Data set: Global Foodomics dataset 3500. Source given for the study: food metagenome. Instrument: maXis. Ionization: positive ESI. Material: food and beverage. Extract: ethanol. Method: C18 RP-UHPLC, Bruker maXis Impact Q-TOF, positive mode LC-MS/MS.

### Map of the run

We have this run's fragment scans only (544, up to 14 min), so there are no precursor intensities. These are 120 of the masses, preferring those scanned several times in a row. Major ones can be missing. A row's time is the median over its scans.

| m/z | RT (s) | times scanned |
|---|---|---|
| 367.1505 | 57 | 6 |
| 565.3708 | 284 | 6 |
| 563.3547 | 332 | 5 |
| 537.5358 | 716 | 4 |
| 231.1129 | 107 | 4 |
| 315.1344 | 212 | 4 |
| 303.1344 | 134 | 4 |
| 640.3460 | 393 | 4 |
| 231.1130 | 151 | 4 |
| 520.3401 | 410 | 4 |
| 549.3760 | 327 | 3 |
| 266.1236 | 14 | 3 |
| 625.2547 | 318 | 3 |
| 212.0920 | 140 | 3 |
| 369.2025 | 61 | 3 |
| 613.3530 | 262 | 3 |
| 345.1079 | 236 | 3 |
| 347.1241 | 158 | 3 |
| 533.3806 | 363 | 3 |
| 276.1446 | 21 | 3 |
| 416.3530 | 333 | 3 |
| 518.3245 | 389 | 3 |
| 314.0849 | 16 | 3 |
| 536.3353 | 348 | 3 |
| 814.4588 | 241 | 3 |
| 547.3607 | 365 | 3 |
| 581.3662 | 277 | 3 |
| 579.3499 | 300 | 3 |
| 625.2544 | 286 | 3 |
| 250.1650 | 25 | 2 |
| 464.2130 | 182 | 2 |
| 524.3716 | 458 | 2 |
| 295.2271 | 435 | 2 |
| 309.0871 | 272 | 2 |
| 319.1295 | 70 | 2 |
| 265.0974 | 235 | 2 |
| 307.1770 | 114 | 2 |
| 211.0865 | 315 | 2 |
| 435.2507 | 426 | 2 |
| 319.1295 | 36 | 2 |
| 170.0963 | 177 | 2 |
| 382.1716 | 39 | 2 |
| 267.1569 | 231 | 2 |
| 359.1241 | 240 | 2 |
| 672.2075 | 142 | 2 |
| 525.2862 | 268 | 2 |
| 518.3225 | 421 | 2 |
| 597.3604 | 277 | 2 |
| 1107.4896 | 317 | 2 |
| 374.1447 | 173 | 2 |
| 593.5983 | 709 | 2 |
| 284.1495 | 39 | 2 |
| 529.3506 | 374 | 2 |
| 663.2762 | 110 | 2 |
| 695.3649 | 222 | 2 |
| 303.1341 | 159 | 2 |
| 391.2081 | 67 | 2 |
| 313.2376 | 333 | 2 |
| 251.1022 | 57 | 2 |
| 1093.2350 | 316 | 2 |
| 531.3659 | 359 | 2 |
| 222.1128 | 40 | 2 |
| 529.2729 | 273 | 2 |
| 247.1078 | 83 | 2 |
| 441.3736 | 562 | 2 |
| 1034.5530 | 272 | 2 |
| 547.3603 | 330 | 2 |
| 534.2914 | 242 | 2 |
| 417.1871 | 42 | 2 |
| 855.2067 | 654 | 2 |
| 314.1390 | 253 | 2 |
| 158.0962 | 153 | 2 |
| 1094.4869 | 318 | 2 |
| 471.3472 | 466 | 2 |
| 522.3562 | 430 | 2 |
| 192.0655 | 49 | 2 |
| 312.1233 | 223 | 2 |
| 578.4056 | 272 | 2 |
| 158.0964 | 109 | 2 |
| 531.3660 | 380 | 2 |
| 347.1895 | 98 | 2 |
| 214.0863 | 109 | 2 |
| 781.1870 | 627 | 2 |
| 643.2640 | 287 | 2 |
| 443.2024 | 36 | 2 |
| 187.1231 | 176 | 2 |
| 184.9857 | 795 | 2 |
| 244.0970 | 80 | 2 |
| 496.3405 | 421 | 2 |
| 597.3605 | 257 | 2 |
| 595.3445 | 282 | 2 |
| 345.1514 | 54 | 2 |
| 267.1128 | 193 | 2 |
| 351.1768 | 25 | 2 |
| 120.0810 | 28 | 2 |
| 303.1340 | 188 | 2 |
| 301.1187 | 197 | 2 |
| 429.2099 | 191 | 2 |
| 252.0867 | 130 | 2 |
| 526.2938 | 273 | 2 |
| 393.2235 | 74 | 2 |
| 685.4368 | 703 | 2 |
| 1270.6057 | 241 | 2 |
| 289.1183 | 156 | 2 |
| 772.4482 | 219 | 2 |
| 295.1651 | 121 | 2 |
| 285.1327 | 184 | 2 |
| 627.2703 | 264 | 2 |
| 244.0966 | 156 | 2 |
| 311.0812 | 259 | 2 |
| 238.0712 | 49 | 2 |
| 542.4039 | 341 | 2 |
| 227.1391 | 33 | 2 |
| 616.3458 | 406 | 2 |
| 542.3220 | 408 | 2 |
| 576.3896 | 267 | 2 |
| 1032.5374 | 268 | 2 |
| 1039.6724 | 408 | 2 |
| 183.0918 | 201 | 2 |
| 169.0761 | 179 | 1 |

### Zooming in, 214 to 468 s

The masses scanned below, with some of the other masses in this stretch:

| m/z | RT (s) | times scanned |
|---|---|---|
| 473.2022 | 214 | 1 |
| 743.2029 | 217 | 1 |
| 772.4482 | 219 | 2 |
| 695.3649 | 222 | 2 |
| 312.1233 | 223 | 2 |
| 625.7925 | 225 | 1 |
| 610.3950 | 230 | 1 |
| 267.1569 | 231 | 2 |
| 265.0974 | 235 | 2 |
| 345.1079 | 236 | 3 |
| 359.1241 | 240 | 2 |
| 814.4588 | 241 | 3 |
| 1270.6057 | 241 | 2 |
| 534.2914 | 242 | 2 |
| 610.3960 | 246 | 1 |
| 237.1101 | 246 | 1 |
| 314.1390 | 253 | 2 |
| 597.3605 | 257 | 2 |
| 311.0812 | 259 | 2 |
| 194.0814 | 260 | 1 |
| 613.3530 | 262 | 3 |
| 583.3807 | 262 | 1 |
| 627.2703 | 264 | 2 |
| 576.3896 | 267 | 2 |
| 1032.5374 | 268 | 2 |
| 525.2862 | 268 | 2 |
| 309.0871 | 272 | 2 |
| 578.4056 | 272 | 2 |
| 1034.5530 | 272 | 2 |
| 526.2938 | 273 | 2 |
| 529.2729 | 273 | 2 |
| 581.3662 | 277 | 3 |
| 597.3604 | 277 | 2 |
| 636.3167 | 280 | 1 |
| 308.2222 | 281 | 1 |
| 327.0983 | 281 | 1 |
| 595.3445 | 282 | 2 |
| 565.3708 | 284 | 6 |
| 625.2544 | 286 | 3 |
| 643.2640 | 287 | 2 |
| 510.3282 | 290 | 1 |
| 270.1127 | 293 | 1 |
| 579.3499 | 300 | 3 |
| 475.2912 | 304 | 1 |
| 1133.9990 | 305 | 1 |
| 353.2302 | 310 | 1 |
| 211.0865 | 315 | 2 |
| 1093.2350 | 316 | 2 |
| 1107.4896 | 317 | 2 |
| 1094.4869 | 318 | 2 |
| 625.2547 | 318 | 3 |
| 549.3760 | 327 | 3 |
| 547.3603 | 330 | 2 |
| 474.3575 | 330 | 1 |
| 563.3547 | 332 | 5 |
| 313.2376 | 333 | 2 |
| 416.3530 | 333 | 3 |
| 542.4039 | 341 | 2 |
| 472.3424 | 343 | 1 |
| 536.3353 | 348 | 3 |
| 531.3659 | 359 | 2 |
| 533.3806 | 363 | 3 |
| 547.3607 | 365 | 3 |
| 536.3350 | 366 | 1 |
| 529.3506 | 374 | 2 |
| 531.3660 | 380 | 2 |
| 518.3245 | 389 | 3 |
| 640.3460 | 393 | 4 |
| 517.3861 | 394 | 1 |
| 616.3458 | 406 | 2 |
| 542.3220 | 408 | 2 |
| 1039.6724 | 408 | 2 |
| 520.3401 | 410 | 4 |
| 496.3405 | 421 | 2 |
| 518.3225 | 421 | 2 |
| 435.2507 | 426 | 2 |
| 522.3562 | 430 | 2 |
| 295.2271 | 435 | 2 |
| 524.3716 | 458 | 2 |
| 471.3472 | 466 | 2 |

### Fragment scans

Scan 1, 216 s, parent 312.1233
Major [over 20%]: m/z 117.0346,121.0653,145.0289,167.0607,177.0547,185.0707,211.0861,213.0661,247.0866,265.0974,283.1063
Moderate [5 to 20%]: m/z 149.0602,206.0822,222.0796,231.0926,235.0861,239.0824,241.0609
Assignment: Peaks explained: 177.0547 C10H9O3+, 149.0602 C9H9O2+, 145.0289 C9H5O2+, 121.0653 C8H9O+. The ion is C18H18NO4+. Much of the strong signal is not assigned to this ion.

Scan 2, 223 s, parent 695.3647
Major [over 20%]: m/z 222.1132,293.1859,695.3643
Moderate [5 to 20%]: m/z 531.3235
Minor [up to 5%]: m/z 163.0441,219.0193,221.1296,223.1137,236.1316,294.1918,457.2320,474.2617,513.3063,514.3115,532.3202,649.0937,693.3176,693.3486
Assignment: Fragments: 531.3235 C33H43N2O4+, 457.2320 C25H33N2O6+, 293.1859 C16H25N2O3+, 222.1132 C12H16NO3+. Likely formula C37H50N4O9 ([M+H]+, ion C37H51N4O9+). Class: Phenols.
Ranked candidates for C37H50N4O9 [M+H]+: 0.19 NCCCN(CCCCN(CCCNC(=O)CCc1ccc(O)c(O)c1)C(=O)CCc1ccc(O)c(O)c1)C(=O)CCc1ccc(O)c(O)c1; 0.19 O=C(CCc1ccc(O)c(O)c1)NCCCNCCCCN(CCCNC(=O)CCc1ccc(O)c(O)c1)C(=O)CCc1ccc(O)c(O)c1 (in silico); 0.62 something else

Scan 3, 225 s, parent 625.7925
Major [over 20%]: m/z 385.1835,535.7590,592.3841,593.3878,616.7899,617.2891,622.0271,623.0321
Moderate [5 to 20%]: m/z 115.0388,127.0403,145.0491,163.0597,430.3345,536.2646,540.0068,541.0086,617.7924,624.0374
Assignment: Small ions: 115.0388 C5H7O3+.

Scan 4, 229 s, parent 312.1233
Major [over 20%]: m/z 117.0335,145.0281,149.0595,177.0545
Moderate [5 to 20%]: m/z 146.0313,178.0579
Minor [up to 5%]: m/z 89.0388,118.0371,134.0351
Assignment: Fragment formulas: 177.0545 C10H9O3+, 145.0281 C9H5O2+. The ion is C18H18NO4+.

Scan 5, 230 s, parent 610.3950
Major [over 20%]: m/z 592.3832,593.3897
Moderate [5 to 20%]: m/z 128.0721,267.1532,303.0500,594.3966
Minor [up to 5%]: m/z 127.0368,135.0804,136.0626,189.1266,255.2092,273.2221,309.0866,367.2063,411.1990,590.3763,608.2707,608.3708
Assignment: Fragment formulas: 592.3832 C33H54NO8+, 303.0500 C15H11O7+, 273.2221 C19H29O+. Likely formula C33H55NO9 ([M+H]+, ion C33H56NO9+). Class: Steroids and steroid derivatives.

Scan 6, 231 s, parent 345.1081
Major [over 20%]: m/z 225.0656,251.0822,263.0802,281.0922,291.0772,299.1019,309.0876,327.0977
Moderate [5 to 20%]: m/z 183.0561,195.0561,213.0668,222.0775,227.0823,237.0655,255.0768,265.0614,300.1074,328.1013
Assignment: Peaks explained: 327.0977 C17H15N2O5+, 309.0876 C17H13N2O4+, 299.1019 C16H15N2O4+. Likely formula C17H16N2O6 ([M+H]+, ion C17H17N2O6+). Class: Harmala alkaloids.

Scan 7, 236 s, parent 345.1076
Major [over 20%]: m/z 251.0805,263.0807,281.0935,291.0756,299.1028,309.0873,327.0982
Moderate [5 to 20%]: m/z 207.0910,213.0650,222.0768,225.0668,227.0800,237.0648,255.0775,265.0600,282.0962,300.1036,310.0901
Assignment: Fragments: 327.0982 C17H15N2O5+, 309.0873 C17H13N2O4+, 299.1028 C16H15N2O4+, 291.0756 C17H11N2O3+, 263.0807 C16H11N2O2+, 213.0650 C12H9N2O2+. Likely formula C17H16N2O6 ([M+H]+, ion C17H17N2O6+).

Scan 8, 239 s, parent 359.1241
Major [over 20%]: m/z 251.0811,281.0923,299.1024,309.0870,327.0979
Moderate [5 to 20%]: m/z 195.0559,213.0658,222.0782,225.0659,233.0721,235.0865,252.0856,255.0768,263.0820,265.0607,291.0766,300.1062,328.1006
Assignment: Assigned ions: 327.0979 C17H15N2O5+, 299.1024 C16H15N2O4+, 281.0923 C16H13N2O3+, 251.0811 C15H11N2O2+. Likely formula C18H18N2O6 ([M+H]+, ion C18H19N2O6+).

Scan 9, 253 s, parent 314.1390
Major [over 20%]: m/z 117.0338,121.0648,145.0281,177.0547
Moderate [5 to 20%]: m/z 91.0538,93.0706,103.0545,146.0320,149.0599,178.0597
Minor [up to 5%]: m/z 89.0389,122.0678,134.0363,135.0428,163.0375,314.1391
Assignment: Fragments: 177.0547 C10H9O3+, 145.0281 C9H5O2+, 121.0648 C8H9O+, 117.0338 C8H5O+. C18H19NO4, seen as [M+H]+. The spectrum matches feruloyltyramine, COc1cc(C=CC(=O)NCCc2ccc(O)cc2)ccc1O (MSI level 2). Compound class: Phenols.

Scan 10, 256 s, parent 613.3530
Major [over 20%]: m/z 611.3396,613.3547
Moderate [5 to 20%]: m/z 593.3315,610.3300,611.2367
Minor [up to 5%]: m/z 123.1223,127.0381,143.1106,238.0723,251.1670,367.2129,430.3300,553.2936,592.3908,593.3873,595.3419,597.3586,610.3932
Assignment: Ion C30H43F2N10O2+; neutral C30H42F2N10O2, RDBE 14; structure open.

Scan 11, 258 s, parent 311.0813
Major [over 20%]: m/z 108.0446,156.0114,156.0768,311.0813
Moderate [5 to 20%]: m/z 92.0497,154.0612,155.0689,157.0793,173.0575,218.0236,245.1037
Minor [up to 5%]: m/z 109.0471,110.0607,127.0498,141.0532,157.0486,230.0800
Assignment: Fragment formulas: 245.1037 C12H13N4O2+, 156.0768 C6H10N3O2+, 156.0114 C6H6NO2S+, 108.0446 C6H6NO+. The ion is C12H15N4O4S+. Class: Benzene and substituted derivatives.

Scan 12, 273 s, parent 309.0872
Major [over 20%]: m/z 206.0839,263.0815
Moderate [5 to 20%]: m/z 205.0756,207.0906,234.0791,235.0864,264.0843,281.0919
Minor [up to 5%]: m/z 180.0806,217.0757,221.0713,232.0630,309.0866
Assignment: The ion is C17H13N2O4+. Class: Harmala alkaloids.

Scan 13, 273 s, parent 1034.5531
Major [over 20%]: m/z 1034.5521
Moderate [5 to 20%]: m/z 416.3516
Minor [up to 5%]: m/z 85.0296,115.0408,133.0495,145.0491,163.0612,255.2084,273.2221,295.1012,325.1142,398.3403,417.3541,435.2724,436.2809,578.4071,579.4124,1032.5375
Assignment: Peaks explained: 578.4071 C33H56NO7+, 416.3516 C27H46NO2+, 273.2221 C19H29O+, 145.0491 C6H9O4+. Tentative: Tomatine (C50H83NO21, [M+H]+), CC1CCC2(NC1)OC1CC3C4CCC5CC(OC6OC(CO)C(OC7OC(CO)C(O)C(OC8OCC(O)C(O)C8O)C7OC7OC(CO)C(O)C(O)C7O)C(O)C6O)CCC5(C)C4CCC3(C)C1C2C, or a close isomer. Class: Lipids and lipid-like molecules / Steroids and steroid derivatives.

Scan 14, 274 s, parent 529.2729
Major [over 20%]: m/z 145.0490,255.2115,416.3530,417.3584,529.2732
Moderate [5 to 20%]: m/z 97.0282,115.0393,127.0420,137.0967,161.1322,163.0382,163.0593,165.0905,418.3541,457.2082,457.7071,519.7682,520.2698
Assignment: Small ions: 161.1322 C12H17+, 137.0967 C9H13O+, 115.0393 C5H7O3+, 97.0282 C5H5O2+.

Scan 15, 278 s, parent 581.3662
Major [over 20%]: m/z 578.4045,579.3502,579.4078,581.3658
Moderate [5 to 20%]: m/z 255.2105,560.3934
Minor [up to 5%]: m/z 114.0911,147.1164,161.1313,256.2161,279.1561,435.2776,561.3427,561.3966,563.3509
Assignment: Tentative composition C40H45N4+. A better scan would help confirm this. Much of the strong signal is not assigned to this ion.

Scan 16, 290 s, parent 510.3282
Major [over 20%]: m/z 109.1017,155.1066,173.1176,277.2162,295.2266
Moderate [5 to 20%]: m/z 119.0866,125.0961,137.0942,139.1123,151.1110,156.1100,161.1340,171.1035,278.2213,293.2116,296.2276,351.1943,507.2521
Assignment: Peaks explained: 277.2162 C18H29O2+, 173.1176 C9H17O3+, 155.1066 C9H15O2+, 151.1110 C10H15O+, 125.0961 C8H13O+, 109.1017 C8H13+. Likely formula C24H44O10 ([M+NH4]+, ion C24H48NO10+).

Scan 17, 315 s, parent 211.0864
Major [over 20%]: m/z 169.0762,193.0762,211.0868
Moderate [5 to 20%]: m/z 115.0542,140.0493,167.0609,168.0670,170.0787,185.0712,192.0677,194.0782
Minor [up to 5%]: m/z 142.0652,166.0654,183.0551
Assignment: C13H10N2O, seen as [M+H]+. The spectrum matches 1-acetyl beta carboline, c1cc2c([nH]c3ccccc32)c(C(C)=O)n1 (MSI level 2).

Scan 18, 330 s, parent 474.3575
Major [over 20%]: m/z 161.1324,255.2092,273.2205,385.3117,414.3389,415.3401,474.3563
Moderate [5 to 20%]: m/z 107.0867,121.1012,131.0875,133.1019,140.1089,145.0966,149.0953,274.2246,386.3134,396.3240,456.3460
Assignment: Small ions: 161.1324 C12H17+, 121.1012 C9H13+.

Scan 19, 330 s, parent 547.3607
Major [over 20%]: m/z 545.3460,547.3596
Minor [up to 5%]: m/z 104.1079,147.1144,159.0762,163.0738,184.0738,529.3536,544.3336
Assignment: Tentative composition C30H52NaO7+.

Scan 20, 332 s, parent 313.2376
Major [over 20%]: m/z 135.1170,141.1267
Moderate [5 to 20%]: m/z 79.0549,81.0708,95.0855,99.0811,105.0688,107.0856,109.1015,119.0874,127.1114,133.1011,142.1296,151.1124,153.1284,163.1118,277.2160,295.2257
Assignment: The ion is C18H33O4+.

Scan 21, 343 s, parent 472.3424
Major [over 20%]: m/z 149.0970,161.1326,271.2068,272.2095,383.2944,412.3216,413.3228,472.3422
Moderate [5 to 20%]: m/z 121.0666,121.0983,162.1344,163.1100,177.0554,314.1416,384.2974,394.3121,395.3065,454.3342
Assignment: Precursor loses C2H4O2 to 412.3216. Assigned ions: 412.3216 C27H42NO2+, 161.1326 C12H17+, 149.0970 C10H13O+. The ion is C29H46NO4+.

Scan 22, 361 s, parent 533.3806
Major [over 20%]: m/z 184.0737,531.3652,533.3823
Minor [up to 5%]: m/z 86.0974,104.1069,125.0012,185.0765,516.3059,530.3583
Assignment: Small ions: 104.1069 C5H14NO+. Tentative formulas, best first: C27H53N2O8+ 0.35.

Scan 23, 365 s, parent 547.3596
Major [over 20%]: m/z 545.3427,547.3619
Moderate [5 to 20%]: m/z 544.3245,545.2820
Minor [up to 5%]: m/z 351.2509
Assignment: Tentative composition C30H52NaO7+. A better scan would help confirm this.

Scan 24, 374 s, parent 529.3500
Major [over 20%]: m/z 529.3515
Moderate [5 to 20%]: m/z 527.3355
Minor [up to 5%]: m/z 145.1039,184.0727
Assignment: Tentative composition C30H50NaO6+.

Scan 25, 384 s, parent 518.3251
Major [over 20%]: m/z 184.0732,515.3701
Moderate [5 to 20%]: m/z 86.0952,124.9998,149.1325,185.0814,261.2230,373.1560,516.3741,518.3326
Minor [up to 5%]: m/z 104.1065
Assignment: Assigned ions: 185.0814 C9H13O4+, 184.0732 C5H15NO4P+, 124.9998 C2H6O4P+. [M+H]+ of LPC 18:3, C26H48NO7P (rule-based lipid annotation).

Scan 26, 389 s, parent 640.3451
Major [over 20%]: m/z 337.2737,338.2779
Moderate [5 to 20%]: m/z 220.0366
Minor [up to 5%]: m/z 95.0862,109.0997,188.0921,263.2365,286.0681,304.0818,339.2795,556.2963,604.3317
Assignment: Fragments: 337.2737 C21H37O3+, 220.0366 C7H11NO5P+. The ion is C29H55NO12P+.

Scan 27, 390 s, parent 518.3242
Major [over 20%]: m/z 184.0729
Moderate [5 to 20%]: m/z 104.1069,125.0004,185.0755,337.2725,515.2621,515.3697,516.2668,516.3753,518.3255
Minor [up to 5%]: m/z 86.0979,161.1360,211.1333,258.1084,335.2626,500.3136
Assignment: Assigned product ions: 500.3136 C26H47NO6P+, 184.0729 C5H15NO4P+, 125.0004 C2H6O4P+, 104.1069 C5H14NO+. Level 3: LPC 18:3 | C26H48NO7P | [M+H]+. The chain is known only by its carbons and double bonds.

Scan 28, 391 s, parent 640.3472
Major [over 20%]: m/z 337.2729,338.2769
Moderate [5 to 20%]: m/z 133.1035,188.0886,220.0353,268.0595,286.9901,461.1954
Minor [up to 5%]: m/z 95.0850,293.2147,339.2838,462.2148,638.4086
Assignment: The ion is C29H55NO12P+. Class: Glycerophospholipids.

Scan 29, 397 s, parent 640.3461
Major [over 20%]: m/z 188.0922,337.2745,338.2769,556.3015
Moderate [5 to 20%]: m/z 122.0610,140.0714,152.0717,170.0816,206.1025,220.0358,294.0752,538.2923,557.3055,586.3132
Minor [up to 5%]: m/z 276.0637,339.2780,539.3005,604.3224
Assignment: Fragment formulas: 538.2923 C28H45NO7P+, 337.2745 C21H37O3+, 188.0922 C8H14NO4+. Likely formula C29H54NO12P ([M+H]+, ion C29H55NO12P+). Class: Glycerophospholipids.
Ranked candidates for C29H54NO12P [M+H]+: 0.44 CCCCCC=CCC=CCCCCCCCC(=O)OCC(O)COP(=O)(O)OCCNCC1(O)OCC(O)C(O)C1O; 0.27 CCCCCC=CCC=CCCCCCCCC(=O)OC(CO)COP(=O)(O)OCCNCC1(O)OCC(O)C(O)C1O; 0.06 Hexosyl LPE 18:2, CCCCCC=CCC=CCCCCCCCC(=O)OC(CO)COP(=O)(O)OCCNC1OC(CO)C(O)C(O)C1O; 0.23 something else

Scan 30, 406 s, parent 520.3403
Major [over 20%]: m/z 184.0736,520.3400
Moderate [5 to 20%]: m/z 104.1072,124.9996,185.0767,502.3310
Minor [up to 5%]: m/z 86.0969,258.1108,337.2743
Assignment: Assigned ions: 502.3310 C26H49NO6P+, 184.0736 C5H15NO4P+, 124.9996 C2H6O4P+, 104.1072 C5H14NO+. LPC 18:2, C26H50NO7P, [M+H]+; lysophosphatidylcholine by its class-specific fragments.

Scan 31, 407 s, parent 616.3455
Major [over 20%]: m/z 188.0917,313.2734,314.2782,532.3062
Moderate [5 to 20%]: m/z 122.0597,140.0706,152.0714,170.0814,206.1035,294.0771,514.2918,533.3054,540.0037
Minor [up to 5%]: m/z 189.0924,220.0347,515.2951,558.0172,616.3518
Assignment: Fragment formulas: 514.2918 C26H45NO7P+, 313.2734 C19H37O3+, 188.0917 C8H14NO4+. Likely formula C27H54NO12P ([M+H]+, ion C27H55NO12P+). Class: Glycerophospholipids.
Ranked candidates for C27H54NO12P [M+H]+: 0.41 CCCCCCCCCCCCCCCC(=O)OCC(O)COP(=O)(O)OCCNCC1(O)OCC(O)C(O)C1O; 0.13 CCCCCCCCCCCCCCCC(=O)OC(CO)COP(=O)(O)OCCNCC1(O)OCC(O)C(O)C1O; 0.46 something else

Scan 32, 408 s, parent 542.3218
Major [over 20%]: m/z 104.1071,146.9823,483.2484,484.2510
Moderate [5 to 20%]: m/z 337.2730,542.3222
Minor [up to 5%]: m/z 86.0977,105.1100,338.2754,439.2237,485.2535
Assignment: Elutes with scan 30, and together they fit one molecule, C26H50NO7P, as [M+H]+ there and [M+Na]+ here. So this ion is probably C26H50NNaO7P+.

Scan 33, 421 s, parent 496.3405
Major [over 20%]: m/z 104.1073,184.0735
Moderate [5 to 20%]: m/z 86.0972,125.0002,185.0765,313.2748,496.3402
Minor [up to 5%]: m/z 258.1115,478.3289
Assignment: Fragment formulas: 313.2748 C19H37O3+, 184.0735 C5H15NO4P+, 125.0002 C2H6O4P+, 104.1073 C5H14NO+. [M+H]+ of LPC 16:0, C24H50NO7P (rule-based lipid annotation).

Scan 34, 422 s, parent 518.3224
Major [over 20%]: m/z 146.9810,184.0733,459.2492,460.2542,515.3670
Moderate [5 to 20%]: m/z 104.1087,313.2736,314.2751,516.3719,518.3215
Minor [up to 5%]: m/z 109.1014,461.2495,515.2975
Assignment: Appears at about the same time as scan 33, and together they fit one molecule, C24H50NO7P, as [M+H]+ there and [M+Na]+ here. Fragment formulas: 459.2492 C21H41NaO7P+, 313.2736 C19H37O3+, 146.9810 C2H5NaO4P+. Lipid LPC 16:0 (C24H50NO7P, [M+Na]+); chains and positions are not fixed.

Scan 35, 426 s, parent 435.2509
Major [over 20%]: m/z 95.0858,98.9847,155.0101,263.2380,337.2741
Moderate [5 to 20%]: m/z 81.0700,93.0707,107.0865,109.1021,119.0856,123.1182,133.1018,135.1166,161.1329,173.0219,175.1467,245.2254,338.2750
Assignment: Assigned product ions: 337.2741 C21H37O3+, 155.0101 C3H8O5P+, 98.9847 H4O4P+. Likely formula C21H39O7P ([M+H]+, ion C21H40O7P+). Class: Glycerophospholipids.

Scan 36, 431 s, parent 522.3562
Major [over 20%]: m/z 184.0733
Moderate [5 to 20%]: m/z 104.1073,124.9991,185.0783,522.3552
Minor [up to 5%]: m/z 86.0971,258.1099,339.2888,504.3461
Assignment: Assigned ions: 184.0733 C5H15NO4P+, 124.9991 C2H6O4P+, 104.1073 C5H14NO+. Fragments are those of a lysophosphatidylcholine. Mass fits LPC 18:1, C26H52NO7P, as [M+H]+.

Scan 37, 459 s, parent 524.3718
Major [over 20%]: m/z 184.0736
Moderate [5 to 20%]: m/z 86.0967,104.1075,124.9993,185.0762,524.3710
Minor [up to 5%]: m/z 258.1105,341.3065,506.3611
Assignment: Fragments: 184.0736 C5H15NO4P+, 124.9993 C2H6O4P+, 104.1075 C5H14NO+. Lipid: LPC 18:0 (C26H54NO7P, [M+H]+).

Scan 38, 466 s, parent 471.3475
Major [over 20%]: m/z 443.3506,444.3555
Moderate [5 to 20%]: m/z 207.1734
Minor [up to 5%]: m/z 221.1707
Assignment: The ion is C30H47O4+. Class: Prenol lipids.
Ranked candidates for C30H46O4 [M+H]+: 0.26 enoxolone, CC1(C(=O)O)CCC2(C)CCC3(C)C(=CC(=O)C4C5(C)CCC(O)C(C)(C)C5CCC43C)C2C1; 0.06 Lantic acid, CC1CCC2(C(=O)O)CCC3(C)C(=CCC4C56CCC(O)(OC5)C(C)(C)C6CCC43C)C2C1C; 0.04 Gypsogenin, CC1(C)CCC2(C(=O)O)CCC3(C)C(=CCC4C5(C)CCC(O)C(C)(C=O)C5CCC43C)C2C1; 0.04 Lantanolic acid, CC1(C)CCC2(C(=O)O)CCC3(C)C(=CCC4C56CCC(O)(OC5)C(C)(C)C6CCC43C)C2C1; 0.60 something else

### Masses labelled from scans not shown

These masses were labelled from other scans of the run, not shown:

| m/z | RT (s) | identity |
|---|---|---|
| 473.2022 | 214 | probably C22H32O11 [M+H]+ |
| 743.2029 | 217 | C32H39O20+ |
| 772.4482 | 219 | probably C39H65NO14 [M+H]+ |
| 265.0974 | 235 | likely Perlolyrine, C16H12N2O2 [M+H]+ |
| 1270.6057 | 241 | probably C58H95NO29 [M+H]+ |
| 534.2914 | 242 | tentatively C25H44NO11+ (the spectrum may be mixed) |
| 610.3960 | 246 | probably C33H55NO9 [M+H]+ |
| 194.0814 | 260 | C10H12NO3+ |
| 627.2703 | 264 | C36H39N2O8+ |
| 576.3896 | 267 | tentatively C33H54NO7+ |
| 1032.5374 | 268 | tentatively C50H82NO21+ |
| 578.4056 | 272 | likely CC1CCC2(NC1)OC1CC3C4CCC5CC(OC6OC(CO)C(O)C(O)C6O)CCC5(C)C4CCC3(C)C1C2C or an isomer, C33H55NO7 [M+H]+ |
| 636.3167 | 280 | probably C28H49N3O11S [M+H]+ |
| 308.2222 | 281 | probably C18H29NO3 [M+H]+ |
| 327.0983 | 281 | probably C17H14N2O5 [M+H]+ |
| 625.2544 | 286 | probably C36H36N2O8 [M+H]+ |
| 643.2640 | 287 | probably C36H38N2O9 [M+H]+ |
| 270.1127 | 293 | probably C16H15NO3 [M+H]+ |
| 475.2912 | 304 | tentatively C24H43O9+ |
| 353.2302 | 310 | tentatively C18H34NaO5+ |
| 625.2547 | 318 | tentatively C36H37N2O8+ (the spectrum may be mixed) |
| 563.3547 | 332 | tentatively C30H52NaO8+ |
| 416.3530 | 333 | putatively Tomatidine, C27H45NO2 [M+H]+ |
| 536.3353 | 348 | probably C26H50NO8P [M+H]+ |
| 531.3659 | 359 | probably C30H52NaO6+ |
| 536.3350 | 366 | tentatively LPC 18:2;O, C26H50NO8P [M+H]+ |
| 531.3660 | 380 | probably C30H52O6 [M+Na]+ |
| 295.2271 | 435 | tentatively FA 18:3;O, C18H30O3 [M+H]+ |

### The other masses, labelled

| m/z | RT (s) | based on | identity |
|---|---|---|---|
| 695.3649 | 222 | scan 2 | probably C37H50N4O9 [M+H]+ |
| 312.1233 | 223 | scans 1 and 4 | probably C18H18NO4+ (the spectrum may be mixed) |
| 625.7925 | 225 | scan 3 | unknown |
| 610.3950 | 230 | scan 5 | probably C33H55NO9 [M+H]+ |
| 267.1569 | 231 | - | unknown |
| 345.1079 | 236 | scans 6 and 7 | probably C17H16N2O6 [M+H]+ |
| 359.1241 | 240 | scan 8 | probably C18H18N2O6 [M+H]+ |
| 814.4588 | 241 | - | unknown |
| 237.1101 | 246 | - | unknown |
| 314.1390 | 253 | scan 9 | putatively feruloyltyramine, C18H19NO4 [M+H]+ |
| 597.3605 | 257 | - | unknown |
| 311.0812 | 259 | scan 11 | C12H15N4O4S+ |
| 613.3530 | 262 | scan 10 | C30H43F2N10O2+ |
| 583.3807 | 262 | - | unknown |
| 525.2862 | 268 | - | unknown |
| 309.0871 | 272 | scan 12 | C17H13N2O4+ |
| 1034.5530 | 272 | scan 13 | tentatively Tomatine or an isomer, C50H83NO21 [M+H]+ |
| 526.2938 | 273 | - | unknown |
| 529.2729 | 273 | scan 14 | unknown |
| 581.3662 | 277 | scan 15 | tentatively C40H45N4+ (the spectrum may be mixed) |
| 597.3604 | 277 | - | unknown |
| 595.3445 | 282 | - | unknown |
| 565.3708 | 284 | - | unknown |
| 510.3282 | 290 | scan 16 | probably C24H44O10 [M+NH4]+ |
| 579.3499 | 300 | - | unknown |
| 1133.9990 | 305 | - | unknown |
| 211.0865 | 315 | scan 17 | putatively 1-acetyl beta carboline, C13H10N2O [M+H]+ |
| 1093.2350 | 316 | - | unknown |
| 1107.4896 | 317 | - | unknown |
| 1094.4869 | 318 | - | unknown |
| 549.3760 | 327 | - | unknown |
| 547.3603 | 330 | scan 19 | tentatively C30H52NaO7+ |
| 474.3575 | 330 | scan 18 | unknown |
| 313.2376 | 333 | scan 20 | C18H33O4+ |
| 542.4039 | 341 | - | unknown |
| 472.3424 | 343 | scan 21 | C29H46NO4+ |
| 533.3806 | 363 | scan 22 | unknown |
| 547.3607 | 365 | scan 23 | tentatively C30H52NaO7+ |
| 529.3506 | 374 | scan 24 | tentatively C30H50NaO6+ |
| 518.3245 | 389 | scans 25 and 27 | LPC 18:3, C26H48NO7P [M+H]+ |
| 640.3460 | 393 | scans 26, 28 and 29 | probably C29H54NO12P [M+H]+ |
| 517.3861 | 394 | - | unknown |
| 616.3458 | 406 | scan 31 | probably C27H54NO12P [M+H]+ |
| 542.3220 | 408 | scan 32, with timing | probably [M+Na]+ of the molecule that gives 520.3401 (LPC 18:2) |
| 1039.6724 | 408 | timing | probably [2M+H]+ of the molecule that gives 520.3401 (LPC 18:2) |
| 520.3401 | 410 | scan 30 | LPC 18:2, C26H50NO7P [M+H]+ |
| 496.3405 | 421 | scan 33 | LPC 16:0, C24H50NO7P [M+H]+ |
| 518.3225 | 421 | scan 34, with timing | probably [M+Na]+ of the molecule that gives 496.3405 (LPC 16:0) |
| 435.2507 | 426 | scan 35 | probably C21H39O7P [M+H]+ |
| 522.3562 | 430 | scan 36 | LPC 18:1, C26H52NO7P [M+H]+ |
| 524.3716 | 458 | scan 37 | LPC 18:0, C26H54NO7P [M+H]+ |
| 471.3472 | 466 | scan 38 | C30H47O4+ |

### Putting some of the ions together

- At 410 s, 3 masses probably come from one molecule, LPC 18:2 (C26H50NO7P): 520.3401 [M+H]+, 542.3220 [M+Na]+ and 1039.6724 [2M+H]+.
- At 421 s, 2 masses probably come from one molecule, LPC 16:0 (C24H50NO7P): 496.3405 [M+H]+ and 518.3225 [M+Na]+.